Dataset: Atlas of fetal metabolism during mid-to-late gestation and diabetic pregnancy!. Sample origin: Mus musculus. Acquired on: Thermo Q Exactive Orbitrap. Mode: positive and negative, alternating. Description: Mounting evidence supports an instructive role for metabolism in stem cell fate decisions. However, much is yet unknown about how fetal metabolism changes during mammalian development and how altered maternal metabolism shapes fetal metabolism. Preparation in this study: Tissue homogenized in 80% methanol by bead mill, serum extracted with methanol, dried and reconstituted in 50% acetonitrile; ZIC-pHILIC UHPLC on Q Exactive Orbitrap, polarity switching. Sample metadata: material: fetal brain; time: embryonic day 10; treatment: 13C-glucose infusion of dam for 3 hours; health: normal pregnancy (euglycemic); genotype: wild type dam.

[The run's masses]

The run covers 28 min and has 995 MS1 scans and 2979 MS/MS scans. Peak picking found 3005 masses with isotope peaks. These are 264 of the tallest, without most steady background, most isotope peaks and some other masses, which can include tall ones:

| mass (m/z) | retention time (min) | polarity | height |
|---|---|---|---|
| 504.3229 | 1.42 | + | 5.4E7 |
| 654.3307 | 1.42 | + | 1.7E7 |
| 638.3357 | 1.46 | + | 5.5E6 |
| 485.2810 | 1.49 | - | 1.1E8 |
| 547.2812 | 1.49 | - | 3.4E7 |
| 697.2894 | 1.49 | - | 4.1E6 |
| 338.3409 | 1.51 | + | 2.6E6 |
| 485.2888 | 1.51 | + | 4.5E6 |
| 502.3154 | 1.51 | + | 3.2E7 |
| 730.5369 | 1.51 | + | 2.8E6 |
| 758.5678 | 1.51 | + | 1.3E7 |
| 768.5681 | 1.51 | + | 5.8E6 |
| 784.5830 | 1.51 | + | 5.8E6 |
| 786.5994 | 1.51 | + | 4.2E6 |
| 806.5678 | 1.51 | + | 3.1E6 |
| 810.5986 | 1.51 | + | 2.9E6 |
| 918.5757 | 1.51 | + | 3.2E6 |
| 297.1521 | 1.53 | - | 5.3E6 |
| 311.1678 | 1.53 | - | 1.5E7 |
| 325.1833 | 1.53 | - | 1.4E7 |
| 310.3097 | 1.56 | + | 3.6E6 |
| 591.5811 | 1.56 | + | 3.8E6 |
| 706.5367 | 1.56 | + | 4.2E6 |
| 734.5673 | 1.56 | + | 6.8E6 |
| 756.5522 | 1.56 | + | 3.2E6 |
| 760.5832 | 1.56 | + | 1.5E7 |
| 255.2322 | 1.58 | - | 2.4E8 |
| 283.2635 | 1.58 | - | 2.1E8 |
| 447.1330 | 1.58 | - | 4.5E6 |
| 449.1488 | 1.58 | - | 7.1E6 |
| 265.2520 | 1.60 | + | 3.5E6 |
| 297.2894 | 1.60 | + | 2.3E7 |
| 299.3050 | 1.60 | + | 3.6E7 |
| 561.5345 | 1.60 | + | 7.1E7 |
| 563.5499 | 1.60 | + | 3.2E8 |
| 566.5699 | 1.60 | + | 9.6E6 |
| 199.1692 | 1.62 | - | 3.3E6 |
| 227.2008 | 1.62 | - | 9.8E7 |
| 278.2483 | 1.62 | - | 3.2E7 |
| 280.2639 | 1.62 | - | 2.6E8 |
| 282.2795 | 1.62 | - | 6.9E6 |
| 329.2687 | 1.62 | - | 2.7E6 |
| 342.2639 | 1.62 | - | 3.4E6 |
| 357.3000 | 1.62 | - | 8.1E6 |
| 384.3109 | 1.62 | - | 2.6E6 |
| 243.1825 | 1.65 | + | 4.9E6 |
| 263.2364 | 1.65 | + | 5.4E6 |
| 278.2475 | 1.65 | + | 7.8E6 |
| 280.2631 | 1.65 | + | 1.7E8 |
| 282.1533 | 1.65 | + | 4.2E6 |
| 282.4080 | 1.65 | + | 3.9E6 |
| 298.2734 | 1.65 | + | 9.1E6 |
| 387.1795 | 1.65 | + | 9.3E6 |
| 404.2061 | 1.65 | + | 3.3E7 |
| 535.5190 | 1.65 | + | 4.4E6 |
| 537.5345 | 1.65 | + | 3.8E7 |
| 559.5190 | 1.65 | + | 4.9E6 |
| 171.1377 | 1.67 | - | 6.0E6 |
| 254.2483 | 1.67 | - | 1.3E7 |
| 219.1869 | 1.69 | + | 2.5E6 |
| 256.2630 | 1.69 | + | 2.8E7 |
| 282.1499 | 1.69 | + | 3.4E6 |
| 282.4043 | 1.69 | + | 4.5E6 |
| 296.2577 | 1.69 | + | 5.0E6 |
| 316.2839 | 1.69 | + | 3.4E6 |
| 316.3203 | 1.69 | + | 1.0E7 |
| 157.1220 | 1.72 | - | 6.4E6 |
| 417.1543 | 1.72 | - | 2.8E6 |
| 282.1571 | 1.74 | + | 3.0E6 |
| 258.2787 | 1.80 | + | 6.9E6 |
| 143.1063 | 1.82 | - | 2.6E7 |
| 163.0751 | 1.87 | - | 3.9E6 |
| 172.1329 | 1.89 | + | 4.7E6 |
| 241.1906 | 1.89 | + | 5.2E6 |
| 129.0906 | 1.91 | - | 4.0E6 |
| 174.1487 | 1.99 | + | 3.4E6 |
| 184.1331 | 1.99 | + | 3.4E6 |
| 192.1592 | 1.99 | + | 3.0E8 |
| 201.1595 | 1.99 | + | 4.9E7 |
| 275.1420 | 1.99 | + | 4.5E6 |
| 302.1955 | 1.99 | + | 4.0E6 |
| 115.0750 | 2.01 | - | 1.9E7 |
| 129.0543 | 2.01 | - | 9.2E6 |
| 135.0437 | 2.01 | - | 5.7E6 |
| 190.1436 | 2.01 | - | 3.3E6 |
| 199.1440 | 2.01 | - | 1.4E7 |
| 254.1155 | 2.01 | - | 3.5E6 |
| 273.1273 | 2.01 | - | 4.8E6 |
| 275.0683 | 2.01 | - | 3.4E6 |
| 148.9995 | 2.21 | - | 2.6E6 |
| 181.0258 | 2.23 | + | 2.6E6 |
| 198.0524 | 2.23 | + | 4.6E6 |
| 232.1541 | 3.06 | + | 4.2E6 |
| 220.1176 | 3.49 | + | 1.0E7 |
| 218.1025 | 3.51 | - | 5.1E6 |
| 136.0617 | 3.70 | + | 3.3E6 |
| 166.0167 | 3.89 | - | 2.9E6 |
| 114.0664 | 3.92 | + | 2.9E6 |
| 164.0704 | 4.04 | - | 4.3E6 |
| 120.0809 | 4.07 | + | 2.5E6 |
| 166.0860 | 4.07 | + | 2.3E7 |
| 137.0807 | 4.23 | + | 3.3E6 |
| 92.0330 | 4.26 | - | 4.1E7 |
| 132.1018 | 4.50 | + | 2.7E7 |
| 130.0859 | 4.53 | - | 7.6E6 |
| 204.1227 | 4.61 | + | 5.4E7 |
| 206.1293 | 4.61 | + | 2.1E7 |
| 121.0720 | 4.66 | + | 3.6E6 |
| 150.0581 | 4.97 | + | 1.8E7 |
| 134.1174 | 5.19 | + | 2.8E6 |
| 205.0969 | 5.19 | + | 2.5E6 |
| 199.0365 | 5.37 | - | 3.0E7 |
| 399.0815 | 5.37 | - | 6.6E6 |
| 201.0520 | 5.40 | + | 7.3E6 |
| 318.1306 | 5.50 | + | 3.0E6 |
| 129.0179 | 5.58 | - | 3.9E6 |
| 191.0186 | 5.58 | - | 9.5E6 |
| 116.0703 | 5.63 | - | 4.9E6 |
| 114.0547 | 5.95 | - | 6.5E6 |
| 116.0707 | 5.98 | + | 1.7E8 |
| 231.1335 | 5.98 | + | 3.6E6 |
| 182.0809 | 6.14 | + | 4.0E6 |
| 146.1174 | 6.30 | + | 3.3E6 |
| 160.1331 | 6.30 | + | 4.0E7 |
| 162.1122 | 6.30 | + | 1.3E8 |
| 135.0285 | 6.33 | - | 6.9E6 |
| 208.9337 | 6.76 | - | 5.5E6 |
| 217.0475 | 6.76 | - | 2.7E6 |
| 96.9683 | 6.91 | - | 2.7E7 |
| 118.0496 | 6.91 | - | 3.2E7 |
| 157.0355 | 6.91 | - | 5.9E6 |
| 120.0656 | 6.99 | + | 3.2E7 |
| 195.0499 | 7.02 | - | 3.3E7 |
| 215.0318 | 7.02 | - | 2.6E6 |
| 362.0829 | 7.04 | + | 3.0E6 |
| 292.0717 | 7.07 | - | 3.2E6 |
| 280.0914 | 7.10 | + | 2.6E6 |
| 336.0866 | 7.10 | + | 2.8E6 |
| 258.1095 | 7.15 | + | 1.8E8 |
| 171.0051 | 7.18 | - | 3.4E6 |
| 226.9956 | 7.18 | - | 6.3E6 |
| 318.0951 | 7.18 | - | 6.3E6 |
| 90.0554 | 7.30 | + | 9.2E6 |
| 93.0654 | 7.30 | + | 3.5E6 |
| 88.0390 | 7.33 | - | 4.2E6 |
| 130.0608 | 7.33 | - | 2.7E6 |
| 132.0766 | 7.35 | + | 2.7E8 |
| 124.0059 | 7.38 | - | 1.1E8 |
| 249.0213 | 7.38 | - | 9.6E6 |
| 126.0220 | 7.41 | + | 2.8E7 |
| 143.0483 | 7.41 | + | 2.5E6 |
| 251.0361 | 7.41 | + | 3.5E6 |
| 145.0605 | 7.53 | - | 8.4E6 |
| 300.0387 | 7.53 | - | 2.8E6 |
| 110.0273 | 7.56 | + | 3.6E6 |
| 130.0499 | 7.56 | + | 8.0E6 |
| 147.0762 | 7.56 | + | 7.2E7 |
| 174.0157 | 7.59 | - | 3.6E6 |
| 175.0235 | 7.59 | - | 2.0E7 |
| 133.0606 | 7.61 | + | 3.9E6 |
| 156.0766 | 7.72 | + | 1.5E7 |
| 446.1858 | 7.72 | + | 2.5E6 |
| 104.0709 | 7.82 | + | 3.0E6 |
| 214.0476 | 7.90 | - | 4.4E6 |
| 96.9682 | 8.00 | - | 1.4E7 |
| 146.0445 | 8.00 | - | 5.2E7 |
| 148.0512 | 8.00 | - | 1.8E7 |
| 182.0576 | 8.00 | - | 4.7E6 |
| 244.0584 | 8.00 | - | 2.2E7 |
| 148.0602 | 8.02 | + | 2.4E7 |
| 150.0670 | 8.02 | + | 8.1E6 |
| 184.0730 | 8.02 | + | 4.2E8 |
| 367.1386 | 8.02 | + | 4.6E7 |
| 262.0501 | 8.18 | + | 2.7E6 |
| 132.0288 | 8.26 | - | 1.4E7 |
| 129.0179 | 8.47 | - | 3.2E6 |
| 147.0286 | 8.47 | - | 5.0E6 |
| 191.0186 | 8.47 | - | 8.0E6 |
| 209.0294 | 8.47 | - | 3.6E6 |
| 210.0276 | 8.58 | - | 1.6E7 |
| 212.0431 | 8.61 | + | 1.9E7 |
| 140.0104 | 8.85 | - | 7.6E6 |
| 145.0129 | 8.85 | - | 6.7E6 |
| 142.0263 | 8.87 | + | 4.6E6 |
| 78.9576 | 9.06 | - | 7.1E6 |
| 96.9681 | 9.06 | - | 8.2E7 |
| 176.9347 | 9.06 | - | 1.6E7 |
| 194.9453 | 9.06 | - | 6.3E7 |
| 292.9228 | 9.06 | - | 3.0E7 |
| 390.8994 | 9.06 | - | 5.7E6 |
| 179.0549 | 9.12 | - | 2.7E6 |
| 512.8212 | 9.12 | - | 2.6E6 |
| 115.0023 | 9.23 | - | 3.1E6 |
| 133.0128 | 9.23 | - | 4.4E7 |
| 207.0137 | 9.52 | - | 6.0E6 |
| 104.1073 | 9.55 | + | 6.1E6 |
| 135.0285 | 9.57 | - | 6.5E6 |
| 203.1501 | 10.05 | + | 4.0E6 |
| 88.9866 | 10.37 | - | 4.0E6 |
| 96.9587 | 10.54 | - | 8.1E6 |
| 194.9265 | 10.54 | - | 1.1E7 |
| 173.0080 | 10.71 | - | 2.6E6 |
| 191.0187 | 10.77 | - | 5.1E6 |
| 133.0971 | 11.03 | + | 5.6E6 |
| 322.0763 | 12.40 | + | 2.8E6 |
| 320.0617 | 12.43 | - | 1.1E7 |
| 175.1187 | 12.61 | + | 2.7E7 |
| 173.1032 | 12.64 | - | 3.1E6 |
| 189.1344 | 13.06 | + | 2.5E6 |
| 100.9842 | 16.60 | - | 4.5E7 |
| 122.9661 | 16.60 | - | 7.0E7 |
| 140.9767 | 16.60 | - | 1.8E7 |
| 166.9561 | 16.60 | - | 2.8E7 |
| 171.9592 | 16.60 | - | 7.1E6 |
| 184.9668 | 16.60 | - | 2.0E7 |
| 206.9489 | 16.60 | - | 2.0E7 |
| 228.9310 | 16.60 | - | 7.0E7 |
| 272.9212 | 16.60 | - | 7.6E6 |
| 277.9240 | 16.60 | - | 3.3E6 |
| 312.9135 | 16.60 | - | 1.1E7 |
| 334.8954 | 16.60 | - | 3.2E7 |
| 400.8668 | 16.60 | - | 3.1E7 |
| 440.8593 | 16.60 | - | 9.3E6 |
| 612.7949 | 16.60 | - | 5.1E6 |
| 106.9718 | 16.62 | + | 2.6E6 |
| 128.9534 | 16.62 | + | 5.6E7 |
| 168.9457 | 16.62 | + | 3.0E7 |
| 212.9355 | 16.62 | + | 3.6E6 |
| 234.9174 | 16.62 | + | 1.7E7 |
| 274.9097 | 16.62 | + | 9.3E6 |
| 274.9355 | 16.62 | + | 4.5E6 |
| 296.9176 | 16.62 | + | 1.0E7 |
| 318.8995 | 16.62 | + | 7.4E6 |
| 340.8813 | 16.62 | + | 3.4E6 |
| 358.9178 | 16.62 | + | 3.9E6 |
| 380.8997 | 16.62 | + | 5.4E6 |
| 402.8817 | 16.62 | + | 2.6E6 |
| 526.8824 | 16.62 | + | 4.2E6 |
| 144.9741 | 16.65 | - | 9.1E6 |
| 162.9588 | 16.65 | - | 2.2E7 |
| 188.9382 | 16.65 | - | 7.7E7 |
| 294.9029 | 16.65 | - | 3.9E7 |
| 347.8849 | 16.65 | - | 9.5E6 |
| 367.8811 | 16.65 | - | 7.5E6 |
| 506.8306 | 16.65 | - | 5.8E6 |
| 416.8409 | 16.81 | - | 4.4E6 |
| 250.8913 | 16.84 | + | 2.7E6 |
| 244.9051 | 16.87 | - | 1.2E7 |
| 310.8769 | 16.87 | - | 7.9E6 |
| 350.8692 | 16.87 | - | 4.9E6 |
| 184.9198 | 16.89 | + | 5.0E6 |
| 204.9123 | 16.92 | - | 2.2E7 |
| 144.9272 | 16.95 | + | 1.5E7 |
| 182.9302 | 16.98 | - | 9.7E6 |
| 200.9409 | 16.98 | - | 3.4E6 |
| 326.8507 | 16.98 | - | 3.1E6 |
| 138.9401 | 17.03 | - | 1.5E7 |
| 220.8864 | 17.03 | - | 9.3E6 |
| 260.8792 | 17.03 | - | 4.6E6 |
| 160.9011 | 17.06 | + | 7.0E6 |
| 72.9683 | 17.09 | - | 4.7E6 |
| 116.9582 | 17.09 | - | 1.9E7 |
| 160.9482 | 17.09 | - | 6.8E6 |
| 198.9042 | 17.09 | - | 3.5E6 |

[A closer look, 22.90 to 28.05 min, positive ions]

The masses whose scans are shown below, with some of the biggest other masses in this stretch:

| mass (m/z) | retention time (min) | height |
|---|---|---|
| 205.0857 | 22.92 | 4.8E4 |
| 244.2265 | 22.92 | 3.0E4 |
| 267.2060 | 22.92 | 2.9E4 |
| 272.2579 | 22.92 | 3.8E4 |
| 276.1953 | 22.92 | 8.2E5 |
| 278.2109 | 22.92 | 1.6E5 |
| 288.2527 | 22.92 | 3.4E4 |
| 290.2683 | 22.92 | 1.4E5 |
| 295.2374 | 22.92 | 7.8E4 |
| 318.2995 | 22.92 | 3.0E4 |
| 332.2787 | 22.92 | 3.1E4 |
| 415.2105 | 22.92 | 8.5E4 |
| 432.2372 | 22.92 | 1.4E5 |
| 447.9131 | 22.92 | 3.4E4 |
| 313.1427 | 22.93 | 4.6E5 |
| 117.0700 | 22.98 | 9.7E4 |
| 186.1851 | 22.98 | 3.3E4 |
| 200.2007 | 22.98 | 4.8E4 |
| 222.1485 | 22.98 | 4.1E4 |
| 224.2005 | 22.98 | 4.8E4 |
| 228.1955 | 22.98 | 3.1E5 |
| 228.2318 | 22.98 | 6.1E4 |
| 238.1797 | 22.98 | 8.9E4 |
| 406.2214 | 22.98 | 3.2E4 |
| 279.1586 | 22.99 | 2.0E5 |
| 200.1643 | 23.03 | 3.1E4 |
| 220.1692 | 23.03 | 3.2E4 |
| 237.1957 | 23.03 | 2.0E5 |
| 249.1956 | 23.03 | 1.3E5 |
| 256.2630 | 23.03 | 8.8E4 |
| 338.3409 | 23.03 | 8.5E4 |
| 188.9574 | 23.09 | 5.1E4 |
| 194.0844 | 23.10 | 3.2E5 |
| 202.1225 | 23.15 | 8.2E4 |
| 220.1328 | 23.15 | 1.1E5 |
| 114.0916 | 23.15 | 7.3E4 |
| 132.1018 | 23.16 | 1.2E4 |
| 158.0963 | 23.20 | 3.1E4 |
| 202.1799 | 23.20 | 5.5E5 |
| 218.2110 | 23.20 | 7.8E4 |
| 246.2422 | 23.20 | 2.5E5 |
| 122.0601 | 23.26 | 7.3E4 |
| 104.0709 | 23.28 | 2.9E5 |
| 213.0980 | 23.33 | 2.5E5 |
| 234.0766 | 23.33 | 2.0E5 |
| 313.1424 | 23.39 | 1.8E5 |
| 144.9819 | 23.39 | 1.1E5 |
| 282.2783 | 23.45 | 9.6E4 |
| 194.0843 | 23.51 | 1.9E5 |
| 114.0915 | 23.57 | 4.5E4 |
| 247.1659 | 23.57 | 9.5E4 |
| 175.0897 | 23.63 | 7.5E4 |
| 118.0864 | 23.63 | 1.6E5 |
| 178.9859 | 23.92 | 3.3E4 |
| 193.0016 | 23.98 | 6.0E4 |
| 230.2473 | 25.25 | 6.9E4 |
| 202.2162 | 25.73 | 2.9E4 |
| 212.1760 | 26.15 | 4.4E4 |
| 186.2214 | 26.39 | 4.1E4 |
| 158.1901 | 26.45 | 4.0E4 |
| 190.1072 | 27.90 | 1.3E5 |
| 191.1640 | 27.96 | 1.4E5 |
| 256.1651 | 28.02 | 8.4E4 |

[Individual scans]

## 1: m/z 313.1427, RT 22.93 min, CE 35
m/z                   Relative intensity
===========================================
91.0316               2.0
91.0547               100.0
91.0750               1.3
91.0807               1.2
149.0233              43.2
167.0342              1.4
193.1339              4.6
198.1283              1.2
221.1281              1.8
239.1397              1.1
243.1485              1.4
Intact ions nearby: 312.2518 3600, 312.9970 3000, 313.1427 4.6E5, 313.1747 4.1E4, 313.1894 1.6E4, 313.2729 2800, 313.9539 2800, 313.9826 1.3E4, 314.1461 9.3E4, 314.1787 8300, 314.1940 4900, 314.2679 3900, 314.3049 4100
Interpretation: [M+H]+ of C19H20O4; probably Benzyl butyl phthalate, CCCCOC(=O)c1ccccc1C(=O)OCc1ccccc1 or a near isomer. Estimated probability 0.86. Likely class: Benzene and substituted derivatives.
Assigned peaks: 149.0233: C8H5O3+ | 91.0547: C7H7+

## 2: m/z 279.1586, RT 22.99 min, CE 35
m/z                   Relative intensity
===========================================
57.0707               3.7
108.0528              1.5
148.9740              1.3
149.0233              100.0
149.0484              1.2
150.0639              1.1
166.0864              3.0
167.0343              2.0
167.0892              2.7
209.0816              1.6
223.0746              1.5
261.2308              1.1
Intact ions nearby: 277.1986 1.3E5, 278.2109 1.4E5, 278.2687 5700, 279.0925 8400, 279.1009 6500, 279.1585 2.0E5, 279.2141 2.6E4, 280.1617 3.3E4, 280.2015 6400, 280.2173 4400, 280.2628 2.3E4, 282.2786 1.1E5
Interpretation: [M+H]+ of C16H22O4; a weak lead is Dibutyl phthalate, CCCCOC(=O)c1ccccc1C(=O)OCCCC or something close to it. Estimated probability 0.54. Likely class: Benzene and substituted derivatives.
Assigned peaks: 149.0233: C8H5O3+

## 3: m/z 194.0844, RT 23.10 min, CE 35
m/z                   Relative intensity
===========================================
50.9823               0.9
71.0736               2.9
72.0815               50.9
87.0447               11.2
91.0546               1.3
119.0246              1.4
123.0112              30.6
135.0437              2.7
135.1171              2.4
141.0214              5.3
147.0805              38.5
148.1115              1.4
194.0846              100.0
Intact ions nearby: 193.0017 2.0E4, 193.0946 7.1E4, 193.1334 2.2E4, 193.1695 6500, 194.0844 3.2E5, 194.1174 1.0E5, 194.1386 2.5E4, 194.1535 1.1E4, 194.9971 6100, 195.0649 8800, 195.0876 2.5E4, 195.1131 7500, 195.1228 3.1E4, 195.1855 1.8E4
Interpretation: Ion C7H16NO3S+, likely [M+H-H2O]+ of C7H17NO4S; structure open. A better scan would help confirm this. Estimated probability 0.71.
Assigned peaks: 194.0846: C7H16NO3S+ precursor | 123.0112: C3H7O3S+ | 87.0447: C4H7O2+ | 72.0815: C4H10N+
Possible structures for C7H17NO4S [M+H-H2O]+ (probability): 0.32 3-[2-hydroxypropyl(methyl)amino]propane-1-sulfonic acid, CC(O)CN(C)CCCS(=O)(=O)O | 0.68 not listed

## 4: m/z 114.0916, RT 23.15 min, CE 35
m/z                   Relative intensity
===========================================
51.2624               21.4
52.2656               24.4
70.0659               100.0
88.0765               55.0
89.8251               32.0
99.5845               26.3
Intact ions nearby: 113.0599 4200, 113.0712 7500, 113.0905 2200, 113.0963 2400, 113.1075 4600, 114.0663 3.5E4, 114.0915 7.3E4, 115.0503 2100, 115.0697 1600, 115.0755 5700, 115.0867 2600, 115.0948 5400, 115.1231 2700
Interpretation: Ion C6H12NO+, likely [M+H]+ of C6H11NO; structure open. Estimated probability 0.86.
Assigned peaks: 88.0765: C4H10NO+ | 70.0659: C4H8N+
Possible structures for C6H13NO2 [M+H-H2O]+ (probability): 0.16 4-(2-Hydroxyethyl)morpholine, OCCN1CCOCC1 | 0.84 not listed

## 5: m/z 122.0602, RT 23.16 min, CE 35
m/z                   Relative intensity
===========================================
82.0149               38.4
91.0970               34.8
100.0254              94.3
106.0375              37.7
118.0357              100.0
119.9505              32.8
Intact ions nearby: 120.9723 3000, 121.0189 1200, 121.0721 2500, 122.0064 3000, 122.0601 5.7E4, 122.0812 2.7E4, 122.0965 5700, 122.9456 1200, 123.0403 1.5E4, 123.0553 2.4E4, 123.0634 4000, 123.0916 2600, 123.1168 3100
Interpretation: Best ion formula, uncertain: C7H8NO+. Much of the strong signal is not assigned to this ion.

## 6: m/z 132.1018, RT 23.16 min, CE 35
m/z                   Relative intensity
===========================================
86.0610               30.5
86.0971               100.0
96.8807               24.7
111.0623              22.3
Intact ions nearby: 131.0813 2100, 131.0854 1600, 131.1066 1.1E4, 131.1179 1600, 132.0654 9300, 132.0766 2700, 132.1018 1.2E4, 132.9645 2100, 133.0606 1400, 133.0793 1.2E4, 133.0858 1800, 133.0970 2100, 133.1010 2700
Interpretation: Ion C6H14NO2+, likely [M+H]+ of C6H13NO2; structure open. Estimated probability 0.85. Likely class: Carboxylic acids and derivatives. The spectrum may be mixed.
Assigned peaks: 86.0971: C5H12N+ | 86.0610: C4H8NO+
Possible structures for C6H13NO2 [M+H]+ (probability): 0.27 Leucine, CC(C)CC(N)C(=O)O | 0.03 Isoleucine, CCC(C)C(N)C(=O)O | 0.70 not listed

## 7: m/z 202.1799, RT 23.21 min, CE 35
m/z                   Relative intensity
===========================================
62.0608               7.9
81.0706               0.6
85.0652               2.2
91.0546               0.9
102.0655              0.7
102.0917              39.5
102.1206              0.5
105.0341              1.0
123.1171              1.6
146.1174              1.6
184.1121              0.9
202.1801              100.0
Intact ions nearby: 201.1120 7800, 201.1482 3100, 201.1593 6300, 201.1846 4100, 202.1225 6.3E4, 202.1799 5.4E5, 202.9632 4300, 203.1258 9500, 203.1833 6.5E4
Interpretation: Likely 4-Hydroxy-1-(2-hydroxyethyl)-2,2,6,6-tetramethylpiperidine, CC1(C)CC(O)CC(C)(C)N1CCO (C11H23NO2, [M+H]+). Estimated probability 0.78. Likely class: Piperidines.
Assigned peaks: 202.1801: C11H24NO2+ precursor | 146.1174: C7H16NO2+ | 123.1171: C9H15+ | 102.0917: C5H12NO+ | 85.0652: C5H9O+ | 62.0608: C2H8NO+
Possible structures for C11H23NO2 [M+H]+ (probability): 0.78 4-Hydroxy-1-(2-hydroxyethyl)-2,2,6,6-tetramethylpiperidine, CC1(C)CC(O)CC(C)(C)N1CCO | 0.04 1-(2-hydroxyethyl)-2,2,5,6-tetramethylpiperidin-4-ol, CC1C(O)CC(C)(C)N(CCO)C1C | 0.04 1-(2-hydroxyethyl)-2,2,5,5-tetramethylpiperidin-4-ol, CC1(C)CN(CCO)C(C)(C)CC1O | 0.14 not listed

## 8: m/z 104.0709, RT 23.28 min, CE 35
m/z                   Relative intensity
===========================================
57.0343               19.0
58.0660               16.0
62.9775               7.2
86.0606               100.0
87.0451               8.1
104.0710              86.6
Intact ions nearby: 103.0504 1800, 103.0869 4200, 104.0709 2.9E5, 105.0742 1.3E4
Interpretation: Tentatively 3-aminoisobutanoic acid, CC(CN)C(=O)O (C4H9NO2, [M+H]+). Estimated probability 0.62.
Assigned peaks: 104.0710: C4H10NO2+ precursor | 87.0451: C4H7O2+ | 86.0606: C4H8NO+ | 58.0660: C3H8N+ | 57.0343: C3H5O+
Possible structures for C4H9NO2 [M+H]+ (probability): 0.62 3-aminoisobutanoic acid, CC(CN)C(=O)O | 0.38 not listed

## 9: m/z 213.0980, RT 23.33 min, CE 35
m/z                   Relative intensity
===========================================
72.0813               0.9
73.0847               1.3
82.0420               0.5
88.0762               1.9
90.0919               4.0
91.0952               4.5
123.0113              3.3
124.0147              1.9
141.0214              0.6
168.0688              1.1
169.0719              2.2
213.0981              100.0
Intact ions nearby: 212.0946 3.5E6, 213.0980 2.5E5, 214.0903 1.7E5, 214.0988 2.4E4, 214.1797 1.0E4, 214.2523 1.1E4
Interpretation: Ion formula C7H18NO4S+; adduct and structure open. Estimated probability 0.98. Likely class: Organic sulfonic acids and derivatives. The selected precursor is its M+1 isotope peak.

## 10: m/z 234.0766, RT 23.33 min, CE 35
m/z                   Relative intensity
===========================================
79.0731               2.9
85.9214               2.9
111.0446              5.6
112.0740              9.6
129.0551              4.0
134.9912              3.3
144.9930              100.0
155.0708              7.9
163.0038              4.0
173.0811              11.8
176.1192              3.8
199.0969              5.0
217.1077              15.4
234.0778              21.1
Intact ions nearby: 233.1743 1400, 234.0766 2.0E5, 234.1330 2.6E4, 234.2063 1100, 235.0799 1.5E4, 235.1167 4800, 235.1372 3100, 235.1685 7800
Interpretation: Tentatively C[N+](C)(CCO)CCCS(=O)(=O)[O-] (C7H17NO4S, [M+Na]+). Estimated probability 0.58. Likely class: Organic sulfonic acids and derivatives.
Assigned peaks: 234.0778: C7H17NNaO4S+ precursor | 144.9930: C3H6NaO3S+ | 129.0551: C6H9O3+ | 112.0740: C4H11NNaO+ | 111.0446: C6H7O2+
Possible structures for C7H17NO4S [M+Na]+ (probability): 0.58 C[N+](C)(CCO)CCCS(=O)(=O)[O-] | 0.42 not listed

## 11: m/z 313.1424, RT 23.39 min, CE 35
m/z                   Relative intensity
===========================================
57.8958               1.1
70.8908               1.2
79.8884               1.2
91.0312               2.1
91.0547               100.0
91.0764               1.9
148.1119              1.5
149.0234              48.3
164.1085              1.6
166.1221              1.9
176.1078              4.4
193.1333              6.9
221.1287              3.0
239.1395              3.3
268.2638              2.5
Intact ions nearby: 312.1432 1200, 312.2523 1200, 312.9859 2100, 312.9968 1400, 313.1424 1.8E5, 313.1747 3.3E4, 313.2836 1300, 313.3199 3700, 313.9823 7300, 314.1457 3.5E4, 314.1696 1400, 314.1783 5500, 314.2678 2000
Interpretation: [M+H]+ of C19H20O4; probably Benzyl butyl phthalate, CCCCOC(=O)c1ccccc1C(=O)OCc1ccccc1 or a near isomer. Estimated probability 0.86.
Assigned peaks: 149.0234: C8H5O3+ | 91.0547: C7H7+

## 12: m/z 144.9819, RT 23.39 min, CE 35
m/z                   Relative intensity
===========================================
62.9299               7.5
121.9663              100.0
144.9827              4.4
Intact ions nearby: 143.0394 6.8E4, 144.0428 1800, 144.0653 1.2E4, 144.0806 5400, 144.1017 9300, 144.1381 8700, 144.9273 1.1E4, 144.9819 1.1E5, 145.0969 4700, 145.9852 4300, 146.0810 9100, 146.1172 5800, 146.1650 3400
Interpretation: Likely inorganic or metal-containing ion. A better scan would help confirm this. Estimated probability 0.78.

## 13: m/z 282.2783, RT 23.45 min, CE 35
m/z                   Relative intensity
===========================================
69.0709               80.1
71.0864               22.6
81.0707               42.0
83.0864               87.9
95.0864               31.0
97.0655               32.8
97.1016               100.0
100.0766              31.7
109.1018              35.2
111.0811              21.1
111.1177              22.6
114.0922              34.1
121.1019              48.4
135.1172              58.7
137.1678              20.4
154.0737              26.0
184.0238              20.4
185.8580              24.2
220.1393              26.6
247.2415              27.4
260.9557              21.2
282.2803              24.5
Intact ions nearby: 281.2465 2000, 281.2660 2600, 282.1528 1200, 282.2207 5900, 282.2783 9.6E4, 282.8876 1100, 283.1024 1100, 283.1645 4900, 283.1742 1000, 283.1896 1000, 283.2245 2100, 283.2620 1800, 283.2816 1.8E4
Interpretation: Ion C18H36NO+, likely [M+H]+ of C18H35NO; structure open. Estimated probability 0.73.
Assigned peaks: 282.2803: C18H36NO+ precursor | 247.2415: C18H31+ | 135.1172: C10H15+ | 121.1019: C9H13+ | 114.0922: C6H12NO+ | 111.1177: C8H15+ | 111.0811: C7H11O+ | 109.1018: C8H13+ | 100.0766: C5H10NO+ | 97.1016: C7H13+ | 97.0655: C6H9O+ | 95.0864: C7H11+ | 83.0864: C6H11+ | 81.0707: C6H9+ | 71.0864: C5H11+ | 69.0709: C5H9+

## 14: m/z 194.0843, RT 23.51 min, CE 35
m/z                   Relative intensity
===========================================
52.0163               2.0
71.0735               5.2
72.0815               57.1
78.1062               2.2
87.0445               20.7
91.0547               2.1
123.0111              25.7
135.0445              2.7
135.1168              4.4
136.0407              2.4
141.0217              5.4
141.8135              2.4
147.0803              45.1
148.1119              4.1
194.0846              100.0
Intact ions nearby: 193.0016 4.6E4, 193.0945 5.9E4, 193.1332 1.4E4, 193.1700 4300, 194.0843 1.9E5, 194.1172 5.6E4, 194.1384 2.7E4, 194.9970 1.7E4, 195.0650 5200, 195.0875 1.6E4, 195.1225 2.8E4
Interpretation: Ion C7H16NO3S+, likely [M+H-H2O]+ of C7H17NO4S; structure open. A better scan would help confirm this. Estimated probability 0.71.
Assigned peaks: 194.0846: C7H16NO3S+ precursor | 123.0111: C3H7O3S+ | 87.0445: C4H7O2+ | 72.0815: C4H10N+
Possible structures for C7H17NO4S [M+H-H2O]+ (probability): 0.32 3-[2-hydroxypropyl(methyl)amino]propane-1-sulfonic acid, CC(O)CN(C)CCCS(=O)(=O)O | 0.68 not listed

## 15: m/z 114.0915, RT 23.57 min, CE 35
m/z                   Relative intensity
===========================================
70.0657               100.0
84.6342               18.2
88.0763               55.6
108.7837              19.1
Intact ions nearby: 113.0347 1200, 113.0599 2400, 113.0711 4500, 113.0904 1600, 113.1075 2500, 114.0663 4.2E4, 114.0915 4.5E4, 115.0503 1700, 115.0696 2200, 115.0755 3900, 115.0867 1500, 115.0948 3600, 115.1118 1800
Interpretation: Ion C6H12NO+, likely [M+H]+ of C6H11NO; structure open. Estimated probability 0.86. The spectrum may be mixed.
Assigned peaks: 88.0763: C4H10NO+ | 70.0657: C4H8N+
Possible structures for C6H13NO2 [M+H-H2O]+ (probability): 0.16 4-(2-Hydroxyethyl)morpholine, OCCN1CCOCC1 | 0.84 not listed

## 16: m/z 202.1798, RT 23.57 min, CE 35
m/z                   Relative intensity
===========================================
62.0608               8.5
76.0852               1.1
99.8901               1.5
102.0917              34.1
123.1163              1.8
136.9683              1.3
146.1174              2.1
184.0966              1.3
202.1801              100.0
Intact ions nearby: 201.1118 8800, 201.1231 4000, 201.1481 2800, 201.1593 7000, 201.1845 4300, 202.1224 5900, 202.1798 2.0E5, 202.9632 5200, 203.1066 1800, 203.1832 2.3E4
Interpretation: Likely 4-Hydroxy-1-(2-hydroxyethyl)-2,2,6,6-tetramethylpiperidine, CC1(C)CC(O)CC(C)(C)N1CCO (C11H23NO2, [M+H]+). Estimated probability 0.78. Likely class: Piperidines.
Assigned peaks: 202.1801: C11H24NO2+ precursor | 146.1174: C7H16NO2+ | 123.1163: C9H15+ | 102.0917: C5H12NO+ | 62.0608: C2H8NO+
Possible structures for C11H23NO2 [M+H]+ (probability): 0.78 4-Hydroxy-1-(2-hydroxyethyl)-2,2,6,6-tetramethylpiperidine, CC1(C)CC(O)CC(C)(C)N1CCO | 0.04 1-(2-hydroxyethyl)-2,2,5,6-tetramethylpiperidin-4-ol, CC1C(O)CC(C)(C)N(CCO)C1C | 0.04 1-(2-hydroxyethyl)-2,2,5,5-tetramethylpiperidin-4-ol, CC1(C)CN(CCO)C(C)(C)CC1O | 0.14 not listed

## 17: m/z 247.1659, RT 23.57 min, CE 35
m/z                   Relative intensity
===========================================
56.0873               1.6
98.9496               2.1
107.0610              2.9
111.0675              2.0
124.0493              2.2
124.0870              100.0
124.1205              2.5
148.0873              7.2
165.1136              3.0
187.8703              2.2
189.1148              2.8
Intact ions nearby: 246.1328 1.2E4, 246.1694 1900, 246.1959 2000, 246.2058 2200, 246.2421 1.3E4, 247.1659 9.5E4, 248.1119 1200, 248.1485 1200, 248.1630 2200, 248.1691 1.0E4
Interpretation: Best ion formula, uncertain: C12H19N6+. Estimated probability 0.74.
Assigned peaks: 148.0873: C8H10N3+ | 124.0870: C6H10N3+

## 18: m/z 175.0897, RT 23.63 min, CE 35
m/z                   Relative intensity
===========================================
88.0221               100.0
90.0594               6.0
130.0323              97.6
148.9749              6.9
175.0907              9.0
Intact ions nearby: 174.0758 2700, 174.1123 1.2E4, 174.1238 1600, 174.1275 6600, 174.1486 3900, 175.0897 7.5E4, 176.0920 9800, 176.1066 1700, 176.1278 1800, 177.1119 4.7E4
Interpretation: Tentatively N,N-dimethylmorpholine-4-carbothioamide, CN(C)C(=S)N1CCOCC1 (C7H14N2OS, [M+H]+). A better scan would help confirm this. Estimated probability 0.55.
Assigned peaks: 175.0907: C7H15N2OS+ precursor | 130.0323: C5H8NOS+ | 88.0221: C3H6NS+
Possible structures for C7H14N2OS [M+H]+ (probability): 0.55 N,N-dimethylmorpholine-4-carbothioamide, CN(C)C(=S)N1CCOCC1 | 0.45 not listed

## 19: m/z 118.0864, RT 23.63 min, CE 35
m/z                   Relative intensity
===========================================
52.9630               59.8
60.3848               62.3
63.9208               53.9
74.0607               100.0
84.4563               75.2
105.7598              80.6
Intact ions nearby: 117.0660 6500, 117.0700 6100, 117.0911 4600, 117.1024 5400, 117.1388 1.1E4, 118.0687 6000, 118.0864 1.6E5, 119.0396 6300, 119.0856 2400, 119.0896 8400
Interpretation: Ion formula C5H12NO2+; adduct and structure open. Much of the strong signal is not assigned to this ion.

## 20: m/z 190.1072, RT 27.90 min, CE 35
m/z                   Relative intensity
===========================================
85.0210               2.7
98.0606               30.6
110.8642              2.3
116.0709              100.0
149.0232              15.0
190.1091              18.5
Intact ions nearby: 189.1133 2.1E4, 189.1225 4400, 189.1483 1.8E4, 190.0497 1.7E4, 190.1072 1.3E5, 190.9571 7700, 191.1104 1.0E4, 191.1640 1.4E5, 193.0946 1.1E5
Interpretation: Ion formula C8H16NO4+; adduct and structure open. Estimated probability 1.00. Likely class: Carboxylic acids and derivatives.
Assigned peaks: 190.1091: C8H16NO4+ precursor | 116.0709: C5H10NO2+ | 98.0606: C5H8NO+

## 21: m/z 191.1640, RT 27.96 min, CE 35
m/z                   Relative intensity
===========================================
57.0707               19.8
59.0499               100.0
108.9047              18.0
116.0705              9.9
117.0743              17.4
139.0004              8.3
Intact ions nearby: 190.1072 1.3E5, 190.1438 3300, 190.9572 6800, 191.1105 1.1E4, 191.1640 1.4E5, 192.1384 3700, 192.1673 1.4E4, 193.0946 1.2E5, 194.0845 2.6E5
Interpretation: Ion C10H23O3+, likely [M+H]+ of C10H22O3; structure open. Estimated probability 0.99. Likely class: Organooxygen compounds.
Assigned peaks: 59.0499: C3H7O+ | 57.0707: C4H9+
Possible structures for C10H22O3 [M+H]+ (probability): 0.19 1-(1-butoxypropan-2-yloxy)propan-2-ol, CCCCOCC(C)OCC(C)O | 0.03 2-(2-butoxypropoxy)propan-1-ol, CCCCOC(C)COC(C)CO | 0.78 not listed

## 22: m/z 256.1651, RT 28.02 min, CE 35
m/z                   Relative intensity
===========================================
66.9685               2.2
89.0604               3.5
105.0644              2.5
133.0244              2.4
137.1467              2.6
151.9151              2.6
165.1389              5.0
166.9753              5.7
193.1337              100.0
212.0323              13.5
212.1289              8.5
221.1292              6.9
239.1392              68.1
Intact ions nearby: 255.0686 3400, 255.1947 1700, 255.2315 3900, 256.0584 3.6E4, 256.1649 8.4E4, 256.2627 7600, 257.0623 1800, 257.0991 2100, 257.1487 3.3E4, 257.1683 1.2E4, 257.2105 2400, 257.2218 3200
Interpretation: Ion C12H22N3O3+, likely [M+NH4]+ of C12H18N2O3; structure open. Estimated probability 0.94.
Assigned peaks: 239.1392: C12H19N2O3+ | 221.1292: C12H17N2O2+ | 212.1289: C11H18NO3+ | 193.1337: C11H17N2O+ | 165.1389: C10H17N2+

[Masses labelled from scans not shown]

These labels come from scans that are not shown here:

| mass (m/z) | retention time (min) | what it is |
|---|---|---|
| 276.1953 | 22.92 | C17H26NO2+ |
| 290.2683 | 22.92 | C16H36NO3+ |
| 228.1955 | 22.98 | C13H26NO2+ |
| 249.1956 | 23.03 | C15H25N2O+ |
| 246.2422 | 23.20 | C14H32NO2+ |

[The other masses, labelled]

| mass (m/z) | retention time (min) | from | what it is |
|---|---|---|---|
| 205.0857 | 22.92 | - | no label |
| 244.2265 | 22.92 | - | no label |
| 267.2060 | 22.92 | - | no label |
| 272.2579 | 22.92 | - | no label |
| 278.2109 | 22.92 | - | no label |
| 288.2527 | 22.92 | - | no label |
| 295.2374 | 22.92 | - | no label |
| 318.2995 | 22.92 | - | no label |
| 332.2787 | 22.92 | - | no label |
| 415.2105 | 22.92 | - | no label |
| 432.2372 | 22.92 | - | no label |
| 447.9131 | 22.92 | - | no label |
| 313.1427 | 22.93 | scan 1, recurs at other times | likely Benzyl butyl phthalate or an isomer, C19H20O4 [M+H]+, usually a lab contaminant (perhaps background, or a peak's tail) |
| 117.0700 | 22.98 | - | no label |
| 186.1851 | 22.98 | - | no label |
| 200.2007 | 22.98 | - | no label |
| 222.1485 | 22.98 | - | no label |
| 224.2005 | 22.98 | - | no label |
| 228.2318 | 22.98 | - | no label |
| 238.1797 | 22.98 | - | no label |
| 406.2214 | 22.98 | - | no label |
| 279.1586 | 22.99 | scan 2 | tentatively Dibutyl phthalate or an isomer, C16H22O4 [M+H]+, usually a lab contaminant |
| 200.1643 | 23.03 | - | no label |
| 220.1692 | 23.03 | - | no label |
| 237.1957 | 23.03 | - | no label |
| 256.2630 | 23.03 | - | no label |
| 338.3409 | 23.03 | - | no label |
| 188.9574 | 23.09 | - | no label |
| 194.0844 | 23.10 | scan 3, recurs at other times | probably C7H17NO4S [M+H-H2O]+ (perhaps background, or a peak's tail) |
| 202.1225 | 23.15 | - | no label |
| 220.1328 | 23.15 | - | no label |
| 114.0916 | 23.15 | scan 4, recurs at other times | probably C6H11NO [M+H]+ (perhaps background, or a peak's tail) |
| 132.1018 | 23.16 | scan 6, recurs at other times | probably C6H13NO2 [M+H]+ (the spectrum may be mixed) (perhaps background, or a peak's tail) |
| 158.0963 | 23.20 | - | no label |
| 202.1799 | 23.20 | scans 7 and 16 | likely 4-Hydroxy-1-(2-hydroxyethyl)-2,2,6,6-tetramethylpiperidine, C11H23NO2 [M+H]+, usually a lab contaminant |
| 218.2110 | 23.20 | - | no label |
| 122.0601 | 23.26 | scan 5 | tentatively C7H8NO+ (the spectrum may be mixed) |
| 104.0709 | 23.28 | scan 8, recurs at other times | tentatively 3-aminoisobutanoic acid, C4H9NO2 [M+H]+ (perhaps background, or a peak's tail) |
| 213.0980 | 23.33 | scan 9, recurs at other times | perhaps an isotope peak of C7H18NO4S+ (perhaps background, or a peak's tail) |
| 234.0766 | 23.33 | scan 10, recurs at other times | tentatively C[N+](C)(CCO)CCCS(=O)(=O)[O-], C7H17NO4S [M+Na]+, usually a lab contaminant (perhaps background, or a peak's tail) |
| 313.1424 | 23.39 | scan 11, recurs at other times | likely Benzyl butyl phthalate or an isomer, C19H20O4 [M+H]+, usually a lab contaminant (perhaps background, or a peak's tail) |
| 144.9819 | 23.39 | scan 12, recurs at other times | probably an inorganic or metal-containing ion (perhaps background, or a peak's tail) |
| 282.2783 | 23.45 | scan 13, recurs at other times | probably C18H35NO [M+H]+ (perhaps background, or a peak's tail) |
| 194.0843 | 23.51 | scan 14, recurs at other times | probably C7H17NO4S [M+H-H2O]+ (perhaps background, or a peak's tail) |
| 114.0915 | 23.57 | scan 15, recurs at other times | probably C6H11NO [M+H]+ (the spectrum may be mixed) (perhaps background, or a peak's tail) |
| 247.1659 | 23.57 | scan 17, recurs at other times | tentatively C12H19N6+ (perhaps background, or a peak's tail) |
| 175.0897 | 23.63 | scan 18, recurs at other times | tentatively N,N-dimethylmorpholine-4-carbothioamide, C7H14N2OS [M+H]+ (perhaps background, or a peak's tail) |
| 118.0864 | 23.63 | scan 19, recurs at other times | probably C5H12NO2+ (the spectrum may be mixed) (perhaps background, or a peak's tail) |
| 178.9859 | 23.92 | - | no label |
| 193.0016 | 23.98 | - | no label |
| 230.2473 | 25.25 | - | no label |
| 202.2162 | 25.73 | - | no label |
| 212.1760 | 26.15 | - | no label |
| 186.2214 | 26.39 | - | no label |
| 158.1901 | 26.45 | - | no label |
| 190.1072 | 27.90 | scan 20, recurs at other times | C8H16NO4+ (perhaps background, or a peak's tail) |
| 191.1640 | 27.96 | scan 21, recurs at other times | probably C10H22O3 [M+H]+ (perhaps background, or a peak's tail) |
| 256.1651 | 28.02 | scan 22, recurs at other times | probably C12H18N2O3 [M+NH4]+ (perhaps background, or a peak's tail) |